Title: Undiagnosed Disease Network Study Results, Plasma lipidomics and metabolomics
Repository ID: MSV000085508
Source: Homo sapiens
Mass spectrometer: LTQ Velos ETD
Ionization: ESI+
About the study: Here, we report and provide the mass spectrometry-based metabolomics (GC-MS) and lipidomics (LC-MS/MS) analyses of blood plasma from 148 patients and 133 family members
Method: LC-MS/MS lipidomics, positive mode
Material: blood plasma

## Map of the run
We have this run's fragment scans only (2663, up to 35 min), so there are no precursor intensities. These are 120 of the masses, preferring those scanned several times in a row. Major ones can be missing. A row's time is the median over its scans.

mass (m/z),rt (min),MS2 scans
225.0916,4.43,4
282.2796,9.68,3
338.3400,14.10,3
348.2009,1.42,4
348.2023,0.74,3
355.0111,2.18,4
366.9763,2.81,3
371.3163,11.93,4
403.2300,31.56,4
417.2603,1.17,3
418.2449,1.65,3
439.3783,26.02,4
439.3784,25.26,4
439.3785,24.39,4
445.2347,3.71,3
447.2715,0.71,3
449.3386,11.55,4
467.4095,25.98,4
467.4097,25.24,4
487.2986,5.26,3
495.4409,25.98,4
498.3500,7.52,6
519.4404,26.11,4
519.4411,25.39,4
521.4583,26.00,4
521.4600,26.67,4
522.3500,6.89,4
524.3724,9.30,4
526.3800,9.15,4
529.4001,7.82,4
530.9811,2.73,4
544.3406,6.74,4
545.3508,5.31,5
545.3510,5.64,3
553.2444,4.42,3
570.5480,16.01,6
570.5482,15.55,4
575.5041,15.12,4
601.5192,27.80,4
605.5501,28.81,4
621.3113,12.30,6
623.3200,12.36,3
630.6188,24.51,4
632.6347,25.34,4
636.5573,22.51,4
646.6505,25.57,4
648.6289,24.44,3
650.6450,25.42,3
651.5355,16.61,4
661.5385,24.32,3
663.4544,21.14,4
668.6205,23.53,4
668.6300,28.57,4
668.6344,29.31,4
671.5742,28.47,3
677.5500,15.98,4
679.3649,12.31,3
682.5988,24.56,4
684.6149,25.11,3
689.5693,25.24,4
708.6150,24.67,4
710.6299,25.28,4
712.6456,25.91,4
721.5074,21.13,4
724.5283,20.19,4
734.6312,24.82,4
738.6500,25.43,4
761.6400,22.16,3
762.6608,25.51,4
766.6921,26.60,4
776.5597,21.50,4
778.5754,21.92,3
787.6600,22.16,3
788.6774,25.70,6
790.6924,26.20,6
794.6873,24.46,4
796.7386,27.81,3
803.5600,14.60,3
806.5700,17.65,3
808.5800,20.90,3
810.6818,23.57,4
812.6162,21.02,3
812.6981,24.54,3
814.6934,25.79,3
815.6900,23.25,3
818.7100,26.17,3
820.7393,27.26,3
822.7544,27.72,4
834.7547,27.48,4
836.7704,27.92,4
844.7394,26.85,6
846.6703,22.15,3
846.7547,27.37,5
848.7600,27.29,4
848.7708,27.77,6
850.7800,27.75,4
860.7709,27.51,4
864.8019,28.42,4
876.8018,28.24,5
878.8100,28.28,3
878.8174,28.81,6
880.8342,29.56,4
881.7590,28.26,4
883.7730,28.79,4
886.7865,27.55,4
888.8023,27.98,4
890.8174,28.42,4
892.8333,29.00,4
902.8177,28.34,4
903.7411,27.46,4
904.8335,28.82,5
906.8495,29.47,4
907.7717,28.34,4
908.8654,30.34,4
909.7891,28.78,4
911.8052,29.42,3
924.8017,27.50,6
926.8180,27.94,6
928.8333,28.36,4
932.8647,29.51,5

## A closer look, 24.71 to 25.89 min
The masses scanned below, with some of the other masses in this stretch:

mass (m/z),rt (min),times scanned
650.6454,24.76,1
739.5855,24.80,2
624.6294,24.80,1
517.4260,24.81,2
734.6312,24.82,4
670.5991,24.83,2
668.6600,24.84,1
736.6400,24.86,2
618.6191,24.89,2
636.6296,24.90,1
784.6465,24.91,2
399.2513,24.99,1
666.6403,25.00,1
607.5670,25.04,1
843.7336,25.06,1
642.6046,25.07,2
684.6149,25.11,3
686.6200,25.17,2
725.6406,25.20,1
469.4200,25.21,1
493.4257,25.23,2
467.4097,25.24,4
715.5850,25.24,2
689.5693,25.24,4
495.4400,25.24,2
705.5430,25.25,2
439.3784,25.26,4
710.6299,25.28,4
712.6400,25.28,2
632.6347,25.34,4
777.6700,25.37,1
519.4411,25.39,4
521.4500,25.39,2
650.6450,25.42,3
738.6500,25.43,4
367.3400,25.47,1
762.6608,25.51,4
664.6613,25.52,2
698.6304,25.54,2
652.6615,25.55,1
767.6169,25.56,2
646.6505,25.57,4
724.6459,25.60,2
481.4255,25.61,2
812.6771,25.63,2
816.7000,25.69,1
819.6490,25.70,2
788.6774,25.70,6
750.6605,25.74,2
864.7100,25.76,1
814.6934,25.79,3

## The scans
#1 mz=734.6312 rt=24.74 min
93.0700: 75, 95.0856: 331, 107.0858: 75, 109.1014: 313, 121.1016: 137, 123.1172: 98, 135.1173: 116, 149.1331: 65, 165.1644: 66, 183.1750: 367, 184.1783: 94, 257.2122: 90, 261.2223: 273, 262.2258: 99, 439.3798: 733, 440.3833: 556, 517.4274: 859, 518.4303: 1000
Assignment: Level 3: TG 42:3 | C45H80O6 | [M+NH4]+.
Peak assignments:
517.4274: C33H57O4+
439.3798: C27H51O4+
261.2223: C18H29O+
257.2122: C15H29O3+
183.1750: C12H23O+
165.1644: C12H21+
149.1331: C11H17+
135.1173: C10H15+
123.1172: C9H15+
121.1016: C9H13+
109.1014: C8H13+
107.0858: C8H11+
95.0856: C7H11+
93.0700: C7H9+

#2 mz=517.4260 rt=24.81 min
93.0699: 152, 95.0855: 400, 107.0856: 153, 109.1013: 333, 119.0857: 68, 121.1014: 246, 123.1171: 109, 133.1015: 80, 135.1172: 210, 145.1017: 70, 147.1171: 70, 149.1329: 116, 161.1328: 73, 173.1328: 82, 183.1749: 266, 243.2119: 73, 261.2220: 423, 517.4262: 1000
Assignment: Composition C33H57O4+; not identified further. Confidence 1.00.
Peak assignments:
517.4262: precursor
261.2220: C18H29O+
243.2119: C18H27+
183.1749: C12H23O+
173.1328: C13H17+
161.1328: C12H17+
149.1329: C11H17+
147.1171: C11H15+
145.1017: C11H13+
135.1172: C10H15+
133.1015: C10H13+
123.1171: C9H15+
121.1014: C9H13+
119.0857: C9H11+
109.1013: C8H13+
107.0856: C8H11+
95.0855: C7H11+
93.0699: C7H9+

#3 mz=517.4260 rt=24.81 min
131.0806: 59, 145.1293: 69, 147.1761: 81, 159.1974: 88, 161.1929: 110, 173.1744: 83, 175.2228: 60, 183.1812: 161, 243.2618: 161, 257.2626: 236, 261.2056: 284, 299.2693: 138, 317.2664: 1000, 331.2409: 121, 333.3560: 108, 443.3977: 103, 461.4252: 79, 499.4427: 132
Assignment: Composition C33H57O4+; not identified further. This scan alone may not settle the call.

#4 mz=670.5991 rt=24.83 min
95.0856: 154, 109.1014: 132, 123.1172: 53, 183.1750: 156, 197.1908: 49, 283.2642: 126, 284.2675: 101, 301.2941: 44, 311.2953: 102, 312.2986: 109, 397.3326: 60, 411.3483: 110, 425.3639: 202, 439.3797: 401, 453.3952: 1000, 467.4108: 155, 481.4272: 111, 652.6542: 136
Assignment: triacylglycerol; TG 37:0; C40H76O6; [M+NH4]+.
Peak assignments:
481.4272: C30H57O4+ (loss of C10H23NO2)
467.4108: C29H55O4+
453.3952: C28H53O4+
439.3797: C27H51O4+
425.3639: C26H49O4+
411.3483: C25H47O4+
397.3326: C24H45O4+
311.2953: C20H39O2+
283.2642: C18H35O2+
197.1908: C13H25O+
183.1750: C12H23O+
123.1172: C9H15+
109.1014: C8H13+
95.0856: C7H11+

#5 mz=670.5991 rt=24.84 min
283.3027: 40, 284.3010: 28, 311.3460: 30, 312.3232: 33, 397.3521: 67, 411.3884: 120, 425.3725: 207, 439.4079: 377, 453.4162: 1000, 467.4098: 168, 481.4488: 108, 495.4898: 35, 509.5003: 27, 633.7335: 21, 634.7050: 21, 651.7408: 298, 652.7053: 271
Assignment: Composition C40H80NO6+; not identified further. This scan alone may not settle the call.

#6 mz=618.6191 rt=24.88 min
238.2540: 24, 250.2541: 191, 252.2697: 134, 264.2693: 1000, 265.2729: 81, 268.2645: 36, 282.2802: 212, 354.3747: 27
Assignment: The fragments point to ceramide: Cer 18:1;O2/23:0, C41H81NO3, [M+H-H2O]+. Double-bond positions are not determined.
Peak assignments:
282.2802: C18H36NO+
264.2693: C18H34N+
252.2697: C17H34N+
250.2541: C17H32N+

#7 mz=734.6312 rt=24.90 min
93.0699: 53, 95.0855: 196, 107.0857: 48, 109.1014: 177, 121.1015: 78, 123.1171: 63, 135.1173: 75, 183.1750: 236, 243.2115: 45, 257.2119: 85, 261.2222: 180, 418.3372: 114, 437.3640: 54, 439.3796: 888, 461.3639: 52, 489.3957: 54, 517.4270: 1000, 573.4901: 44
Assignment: Lipid: TG 42:3 (C45H80O6, [M+NH4]+). Only the total of carbons and double bonds is known.
Peak assignments:
573.4901: C37H65O4+ (loss of C8H19NO2)
517.4270: C33H57O4+
489.3957: C31H53O4+
461.3639: C29H49O4+
439.3796: C27H51O4+
437.3640: C27H49O4+
261.2222: C18H29O+
257.2119: C15H29O3+
243.2115: C18H27+
183.1750: C12H23O+
135.1173: C10H15+
123.1171: C9H15+
121.1015: C9H13+
109.1014: C8H13+
107.0857: C8H11+
95.0855: C7H11+
93.0699: C7H9+

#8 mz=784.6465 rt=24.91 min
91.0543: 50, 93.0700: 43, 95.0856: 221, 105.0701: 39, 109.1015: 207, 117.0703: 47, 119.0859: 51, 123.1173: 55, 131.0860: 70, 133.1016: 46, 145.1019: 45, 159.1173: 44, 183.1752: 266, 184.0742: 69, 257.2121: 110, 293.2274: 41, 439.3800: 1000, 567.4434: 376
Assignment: triacylglycerol; TG 46:6; C49H82O6; [M+NH4]+.
Peak assignments:
567.4434: C37H59O4+
439.3800: C27H51O4+
293.2274: C22H29+
257.2121: C15H29O3+
183.1752: C12H23O+
159.1173: C12H15+
145.1019: C11H13+
133.1016: C10H13+
131.0860: C10H11+
123.1173: C9H15+
119.0859: C9H11+
117.0703: C9H9+
109.1015: C8H13+
95.0856: C7H11+
93.0700: C7H9+
91.0543: C7H7+

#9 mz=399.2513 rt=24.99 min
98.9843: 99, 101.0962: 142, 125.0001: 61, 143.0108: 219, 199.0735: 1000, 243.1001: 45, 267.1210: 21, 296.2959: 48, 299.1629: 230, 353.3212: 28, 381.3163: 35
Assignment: Tentative: Tri(butoxyethyl)phosphate (C18H39O7P, [M+H]+), CCCCOCCOP(=O)(OCCOCCCC)OCCOCCCC, or a close isomer.
Peak assignments:
299.1629: C12H28O6P+ (loss of C6H12O)
243.1001: C8H20O6P+ (loss of C10H20O)
199.0735: C6H16O5P+
143.0108: C2H8O5P+
125.0001: C2H6O4P+
101.0962: C6H13O+
98.9843: H4O4P+

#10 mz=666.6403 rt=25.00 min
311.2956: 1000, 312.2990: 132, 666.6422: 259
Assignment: Ion formula probably C42H84NO4+. Confidence 0.64.
Peak assignments:
666.6422: precursor
311.2956: C20H39O2+

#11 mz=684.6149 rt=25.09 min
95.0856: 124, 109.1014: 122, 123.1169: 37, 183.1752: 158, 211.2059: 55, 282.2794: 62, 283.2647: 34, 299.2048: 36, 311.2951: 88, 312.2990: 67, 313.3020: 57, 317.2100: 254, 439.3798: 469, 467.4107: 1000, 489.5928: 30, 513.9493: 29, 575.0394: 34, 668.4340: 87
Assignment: Lipid: TG 38:0 (C41H78O6, [M+NH4]+).
Peak assignments:
467.4107: C29H55O4+
439.3798: C27H51O4+
311.2951: C20H39O2+
282.2794: C18H36NO+
211.2059: C14H27O+
183.1752: C12H23O+
109.1014: C8H13+
95.0856: C7H11+

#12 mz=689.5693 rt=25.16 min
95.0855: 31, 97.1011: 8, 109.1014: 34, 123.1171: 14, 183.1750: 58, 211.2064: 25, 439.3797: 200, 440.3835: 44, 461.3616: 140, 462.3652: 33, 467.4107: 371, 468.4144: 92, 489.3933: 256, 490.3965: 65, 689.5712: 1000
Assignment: Ion formula probably C41H78NaO6+.
Peak assignments:
689.5712: precursor
489.3933: C29H54NaO4+
467.4107: C29H55O4+
461.3616: C27H50NaO4+
439.3797: C27H51O4+
211.2064: C14H27O+
183.1750: C12H23O+
109.1014: C8H13+
95.0855: C7H11+

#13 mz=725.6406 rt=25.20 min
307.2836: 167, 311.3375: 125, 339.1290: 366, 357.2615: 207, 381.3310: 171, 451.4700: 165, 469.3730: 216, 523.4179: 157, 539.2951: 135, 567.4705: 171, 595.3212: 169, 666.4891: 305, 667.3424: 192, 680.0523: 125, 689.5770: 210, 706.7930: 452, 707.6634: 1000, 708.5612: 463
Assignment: Ion formula probably C43H85N2O6+. Another ion of the same compound would help confirm this.

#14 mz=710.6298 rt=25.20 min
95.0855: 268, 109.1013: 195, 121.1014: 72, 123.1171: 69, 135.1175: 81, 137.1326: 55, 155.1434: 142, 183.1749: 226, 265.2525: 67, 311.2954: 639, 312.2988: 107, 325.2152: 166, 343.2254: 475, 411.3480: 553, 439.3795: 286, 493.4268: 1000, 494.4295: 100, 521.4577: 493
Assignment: Lipid: TG 40:1 (C43H80O6, [M+NH4]+). Only the total of carbons and double bonds is known.
Peak assignments:
521.4577: C33H61O4+ (loss of C10H23NO2)
493.4268: C31H57O4+
439.3795: C27H51O4+
411.3480: C25H47O4+
311.2954: C20H39O2+
265.2525: C18H33O+
183.1749: C12H23O+
155.1434: C10H19O+
137.1326: C10H17+
135.1175: C10H15+
123.1171: C9H15+
121.1014: C9H13+
109.1013: C8H13+
95.0855: C7H11+

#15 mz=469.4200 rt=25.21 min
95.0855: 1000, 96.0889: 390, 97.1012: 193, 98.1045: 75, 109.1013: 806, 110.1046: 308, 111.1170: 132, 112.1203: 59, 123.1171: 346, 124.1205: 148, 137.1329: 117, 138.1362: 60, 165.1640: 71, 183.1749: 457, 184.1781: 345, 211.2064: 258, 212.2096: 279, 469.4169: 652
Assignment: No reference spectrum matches. No formula scored well. Small ions: 165.1640 C12H21+, 137.1329 C10H17+, 123.1171 C9H15+, 111.1170 C8H15+, 109.1013 C8H13+, 97.1012 C7H13+, 95.0855 C7H11+.

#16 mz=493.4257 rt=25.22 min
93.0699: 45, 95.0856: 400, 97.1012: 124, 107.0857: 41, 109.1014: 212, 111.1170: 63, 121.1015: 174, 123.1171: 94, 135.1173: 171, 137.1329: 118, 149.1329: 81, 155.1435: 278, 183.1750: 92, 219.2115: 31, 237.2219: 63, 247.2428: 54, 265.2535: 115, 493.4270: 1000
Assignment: Composition C31H57O4+; not identified further. Confidence 0.98. Class: Glycerolipids.
Peak assignments:
493.4270: precursor
265.2535: C18H33O+
247.2428: C18H31+
237.2219: C16H29O+
219.2115: C16H27+
183.1750: C12H23O+
155.1435: C10H19O+
149.1329: C11H17+
137.1329: C10H17+
135.1173: C10H15+
123.1171: C9H15+
121.1015: C9H13+
111.1170: C8H15+
109.1014: C8H13+
107.0857: C8H11+
97.1012: C7H13+
95.0856: C7H11+
93.0699: C7H9+

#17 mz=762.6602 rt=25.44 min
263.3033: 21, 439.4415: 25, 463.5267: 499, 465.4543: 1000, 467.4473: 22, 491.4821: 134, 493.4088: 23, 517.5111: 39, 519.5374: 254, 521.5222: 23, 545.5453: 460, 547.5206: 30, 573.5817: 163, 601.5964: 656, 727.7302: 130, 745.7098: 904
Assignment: Composition C47H88NO6+; not identified further. This scan alone may not settle the call.

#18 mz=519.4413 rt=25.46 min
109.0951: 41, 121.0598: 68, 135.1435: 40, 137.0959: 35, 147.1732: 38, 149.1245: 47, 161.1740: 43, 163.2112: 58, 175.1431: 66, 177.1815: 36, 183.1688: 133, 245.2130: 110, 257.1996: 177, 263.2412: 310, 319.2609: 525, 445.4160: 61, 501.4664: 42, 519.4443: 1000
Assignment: Composition C33H59O4+; not identified further. This scan alone may not settle the call.

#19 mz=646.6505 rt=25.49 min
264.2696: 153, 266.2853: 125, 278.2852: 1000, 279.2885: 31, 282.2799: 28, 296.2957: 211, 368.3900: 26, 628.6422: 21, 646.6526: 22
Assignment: Composition C43H84NO2+; not identified further. Confidence 0.99.
Peak assignments:
646.6526: precursor
296.2957: C19H38NO+
278.2852: C19H36N+
266.2853: C18H36N+
264.2696: C18H34N+

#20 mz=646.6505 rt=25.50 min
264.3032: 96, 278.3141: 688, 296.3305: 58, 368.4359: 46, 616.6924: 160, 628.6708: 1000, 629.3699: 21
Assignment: Composition C43H84NO2+; not identified further. This scan alone may not settle the call. Some main peaks are unassigned, so the spectrum may be mixed.

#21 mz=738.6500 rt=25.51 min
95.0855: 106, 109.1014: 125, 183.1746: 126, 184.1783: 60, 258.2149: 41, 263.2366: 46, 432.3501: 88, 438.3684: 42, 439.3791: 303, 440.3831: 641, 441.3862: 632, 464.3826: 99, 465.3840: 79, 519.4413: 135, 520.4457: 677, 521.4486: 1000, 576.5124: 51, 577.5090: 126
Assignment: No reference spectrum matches. No formula scored well. Small ions: 109.1014 C8H13+, 95.0855 C7H11+.

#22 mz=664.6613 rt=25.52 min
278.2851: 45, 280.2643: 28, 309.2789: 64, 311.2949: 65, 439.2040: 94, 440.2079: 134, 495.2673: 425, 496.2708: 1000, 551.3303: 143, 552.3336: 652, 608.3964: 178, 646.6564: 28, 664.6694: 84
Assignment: Ion formula probably C43H86NO3+. Some main peaks are unassigned, so the spectrum may be mixed.

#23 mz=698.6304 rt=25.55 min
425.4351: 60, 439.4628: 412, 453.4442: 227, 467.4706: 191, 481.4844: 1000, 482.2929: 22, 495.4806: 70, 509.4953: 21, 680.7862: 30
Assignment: Composition C42H84NO6+; not identified further. This scan alone may not settle the call. Confidence 0.98.
Peak assignments:
425.4351: C28H57O2+

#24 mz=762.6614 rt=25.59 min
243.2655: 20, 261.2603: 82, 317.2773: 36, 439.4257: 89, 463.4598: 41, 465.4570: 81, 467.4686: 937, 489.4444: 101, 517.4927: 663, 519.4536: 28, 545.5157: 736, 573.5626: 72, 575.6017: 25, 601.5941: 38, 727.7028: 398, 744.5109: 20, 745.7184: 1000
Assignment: Composition C47H88NO6+; not identified further. This scan alone may not settle the call. Some main peaks are unassigned, so the spectrum may be mixed.

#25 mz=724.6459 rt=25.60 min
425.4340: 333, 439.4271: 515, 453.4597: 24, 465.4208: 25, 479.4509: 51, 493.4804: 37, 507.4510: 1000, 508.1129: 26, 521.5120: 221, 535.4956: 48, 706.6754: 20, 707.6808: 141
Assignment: Composition C44H86NO6+; not identified further. This scan alone may not settle the call.

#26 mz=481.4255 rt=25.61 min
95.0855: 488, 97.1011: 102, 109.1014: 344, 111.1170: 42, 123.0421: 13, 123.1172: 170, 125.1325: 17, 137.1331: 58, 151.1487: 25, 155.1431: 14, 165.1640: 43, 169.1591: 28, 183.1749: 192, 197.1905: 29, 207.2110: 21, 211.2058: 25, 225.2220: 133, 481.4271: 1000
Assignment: Ion formula probably C30H57O4+. The call may need more than this one scan. Confidence 0.57.
Peak assignments:
481.4271: precursor
225.2220: C15H29O+
211.2058: C14H27O+
207.2110: C15H27+
197.1905: C13H25O+
183.1749: C12H23O+
169.1591: C11H21O+
165.1640: C12H21+
151.1487: C11H19+
137.1331: C10H17+
123.1172: C9H15+
111.1170: C8H15+
109.1014: C8H13+
97.1011: C7H13+
95.0855: C7H11+

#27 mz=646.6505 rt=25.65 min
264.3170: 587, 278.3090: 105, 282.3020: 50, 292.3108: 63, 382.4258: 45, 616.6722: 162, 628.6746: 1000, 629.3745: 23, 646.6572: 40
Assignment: Ion formula probably C43H84NO2+. This scan alone may not settle the call. Some main peaks are unassigned, so the spectrum may be mixed.

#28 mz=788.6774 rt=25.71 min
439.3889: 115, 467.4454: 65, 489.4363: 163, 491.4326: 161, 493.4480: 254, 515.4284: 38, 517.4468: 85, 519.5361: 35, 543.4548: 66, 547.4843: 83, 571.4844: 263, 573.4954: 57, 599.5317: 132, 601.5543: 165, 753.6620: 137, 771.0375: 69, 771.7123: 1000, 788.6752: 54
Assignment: Ion formula probably C49H90NO6+.

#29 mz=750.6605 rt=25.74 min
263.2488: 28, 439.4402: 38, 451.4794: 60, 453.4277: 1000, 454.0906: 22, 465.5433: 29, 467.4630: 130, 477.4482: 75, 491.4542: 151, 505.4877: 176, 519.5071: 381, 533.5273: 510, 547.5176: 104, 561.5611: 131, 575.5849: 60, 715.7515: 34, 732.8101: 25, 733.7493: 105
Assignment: Composition C46H88NO6+; not identified further. This scan alone may not settle the call.

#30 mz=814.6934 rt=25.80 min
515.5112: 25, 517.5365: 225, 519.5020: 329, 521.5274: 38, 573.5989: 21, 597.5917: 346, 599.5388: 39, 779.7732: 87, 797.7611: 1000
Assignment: Ion formula probably C51H92NO6+. This scan alone may not settle the call. Some main peaks are unassigned, so the spectrum may be mixed.

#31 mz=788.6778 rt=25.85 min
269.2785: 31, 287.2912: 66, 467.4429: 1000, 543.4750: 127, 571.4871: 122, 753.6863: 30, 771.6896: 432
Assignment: Composition C49H90NO6+; not identified further. This scan alone may not settle the call.

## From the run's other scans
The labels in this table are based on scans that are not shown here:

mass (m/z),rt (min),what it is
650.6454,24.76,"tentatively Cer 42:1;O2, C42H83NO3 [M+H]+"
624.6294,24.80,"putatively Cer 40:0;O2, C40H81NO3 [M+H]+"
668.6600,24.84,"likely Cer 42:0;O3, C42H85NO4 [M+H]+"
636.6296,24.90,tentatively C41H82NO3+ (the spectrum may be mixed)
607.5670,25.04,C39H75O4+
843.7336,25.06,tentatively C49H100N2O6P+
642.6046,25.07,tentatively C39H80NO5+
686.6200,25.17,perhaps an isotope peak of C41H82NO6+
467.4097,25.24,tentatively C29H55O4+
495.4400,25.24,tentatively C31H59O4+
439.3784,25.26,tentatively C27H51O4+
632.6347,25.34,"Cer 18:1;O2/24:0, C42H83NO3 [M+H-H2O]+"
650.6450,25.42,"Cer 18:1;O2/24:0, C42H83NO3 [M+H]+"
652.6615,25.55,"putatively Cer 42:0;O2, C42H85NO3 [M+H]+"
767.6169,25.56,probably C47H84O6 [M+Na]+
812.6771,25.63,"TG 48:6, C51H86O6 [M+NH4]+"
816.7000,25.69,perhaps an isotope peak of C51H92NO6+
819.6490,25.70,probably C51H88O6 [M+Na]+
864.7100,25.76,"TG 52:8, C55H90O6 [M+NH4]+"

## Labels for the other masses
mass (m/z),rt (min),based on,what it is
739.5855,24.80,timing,probably [M+Na]+ of the molecule that gives 734.6312 (TG 42:3)
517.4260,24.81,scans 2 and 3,C33H57O4+
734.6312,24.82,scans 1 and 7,"TG 42:3, C45H80O6 [M+NH4]+"
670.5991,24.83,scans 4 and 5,"TG 37:0, C40H76O6 [M+NH4]+"
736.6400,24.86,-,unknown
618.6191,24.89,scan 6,"Cer 18:1;O2/23:0, C41H81NO3 [M+H-H2O]+"
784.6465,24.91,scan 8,"TG 46:6, C49H82O6 [M+NH4]+"
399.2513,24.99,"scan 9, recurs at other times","tentatively Tri(butoxyethyl)phosphate or an isomer, C18H39O7P [M+H]+, usually a lab contaminant (perhaps background, or a peak's tail)"
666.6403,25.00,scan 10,tentatively C42H84NO4+
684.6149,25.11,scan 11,"TG 38:0, C41H78O6 [M+NH4]+"
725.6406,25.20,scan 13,tentatively C43H85N2O6+
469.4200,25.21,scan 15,unknown
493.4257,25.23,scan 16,C31H57O4+
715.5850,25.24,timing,probably [M+Na]+ of the molecule that gives 710.6299 (TG 40:1)
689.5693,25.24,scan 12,tentatively C41H78NaO6+
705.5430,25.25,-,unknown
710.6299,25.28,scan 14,"TG 40:1, C43H80O6 [M+NH4]+"
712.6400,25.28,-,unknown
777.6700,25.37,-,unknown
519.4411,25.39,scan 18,probably C33H59O4+
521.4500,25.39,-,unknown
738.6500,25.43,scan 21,unknown
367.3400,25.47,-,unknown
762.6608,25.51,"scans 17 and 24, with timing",probably [M+NH4]+ of the molecule that gives 767.6169 (C47H84O6)
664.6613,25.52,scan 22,tentatively C43H86NO3+ (the spectrum may be mixed)
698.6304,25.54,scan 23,probably C42H84NO6+
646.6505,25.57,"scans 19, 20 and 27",C43H84NO2+
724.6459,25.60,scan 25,probably C44H86NO6+
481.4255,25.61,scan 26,tentatively C30H57O4+
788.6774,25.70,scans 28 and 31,tentatively C49H90NO6+
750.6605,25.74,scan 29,probably C46H88NO6+
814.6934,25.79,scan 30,tentatively C51H92NO6+ (the spectrum may be mixed)

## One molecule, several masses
- At 24.82 min, 2 masses probably come from one molecule, TG 42:3 (C45H80O6): 734.6312 [M+NH4]+ and 739.5855 [M+Na]+.
- At 25.28 min, 2 masses probably come from one molecule, TG 40:1 (C43H80O6): 710.6299 [M+NH4]+ and 715.5850 [M+Na]+.
- At 25.56 min, 2 masses probably come from one molecule, C47H84O6: 767.6169 [M+Na]+ and 762.6608 [M+NH4]+.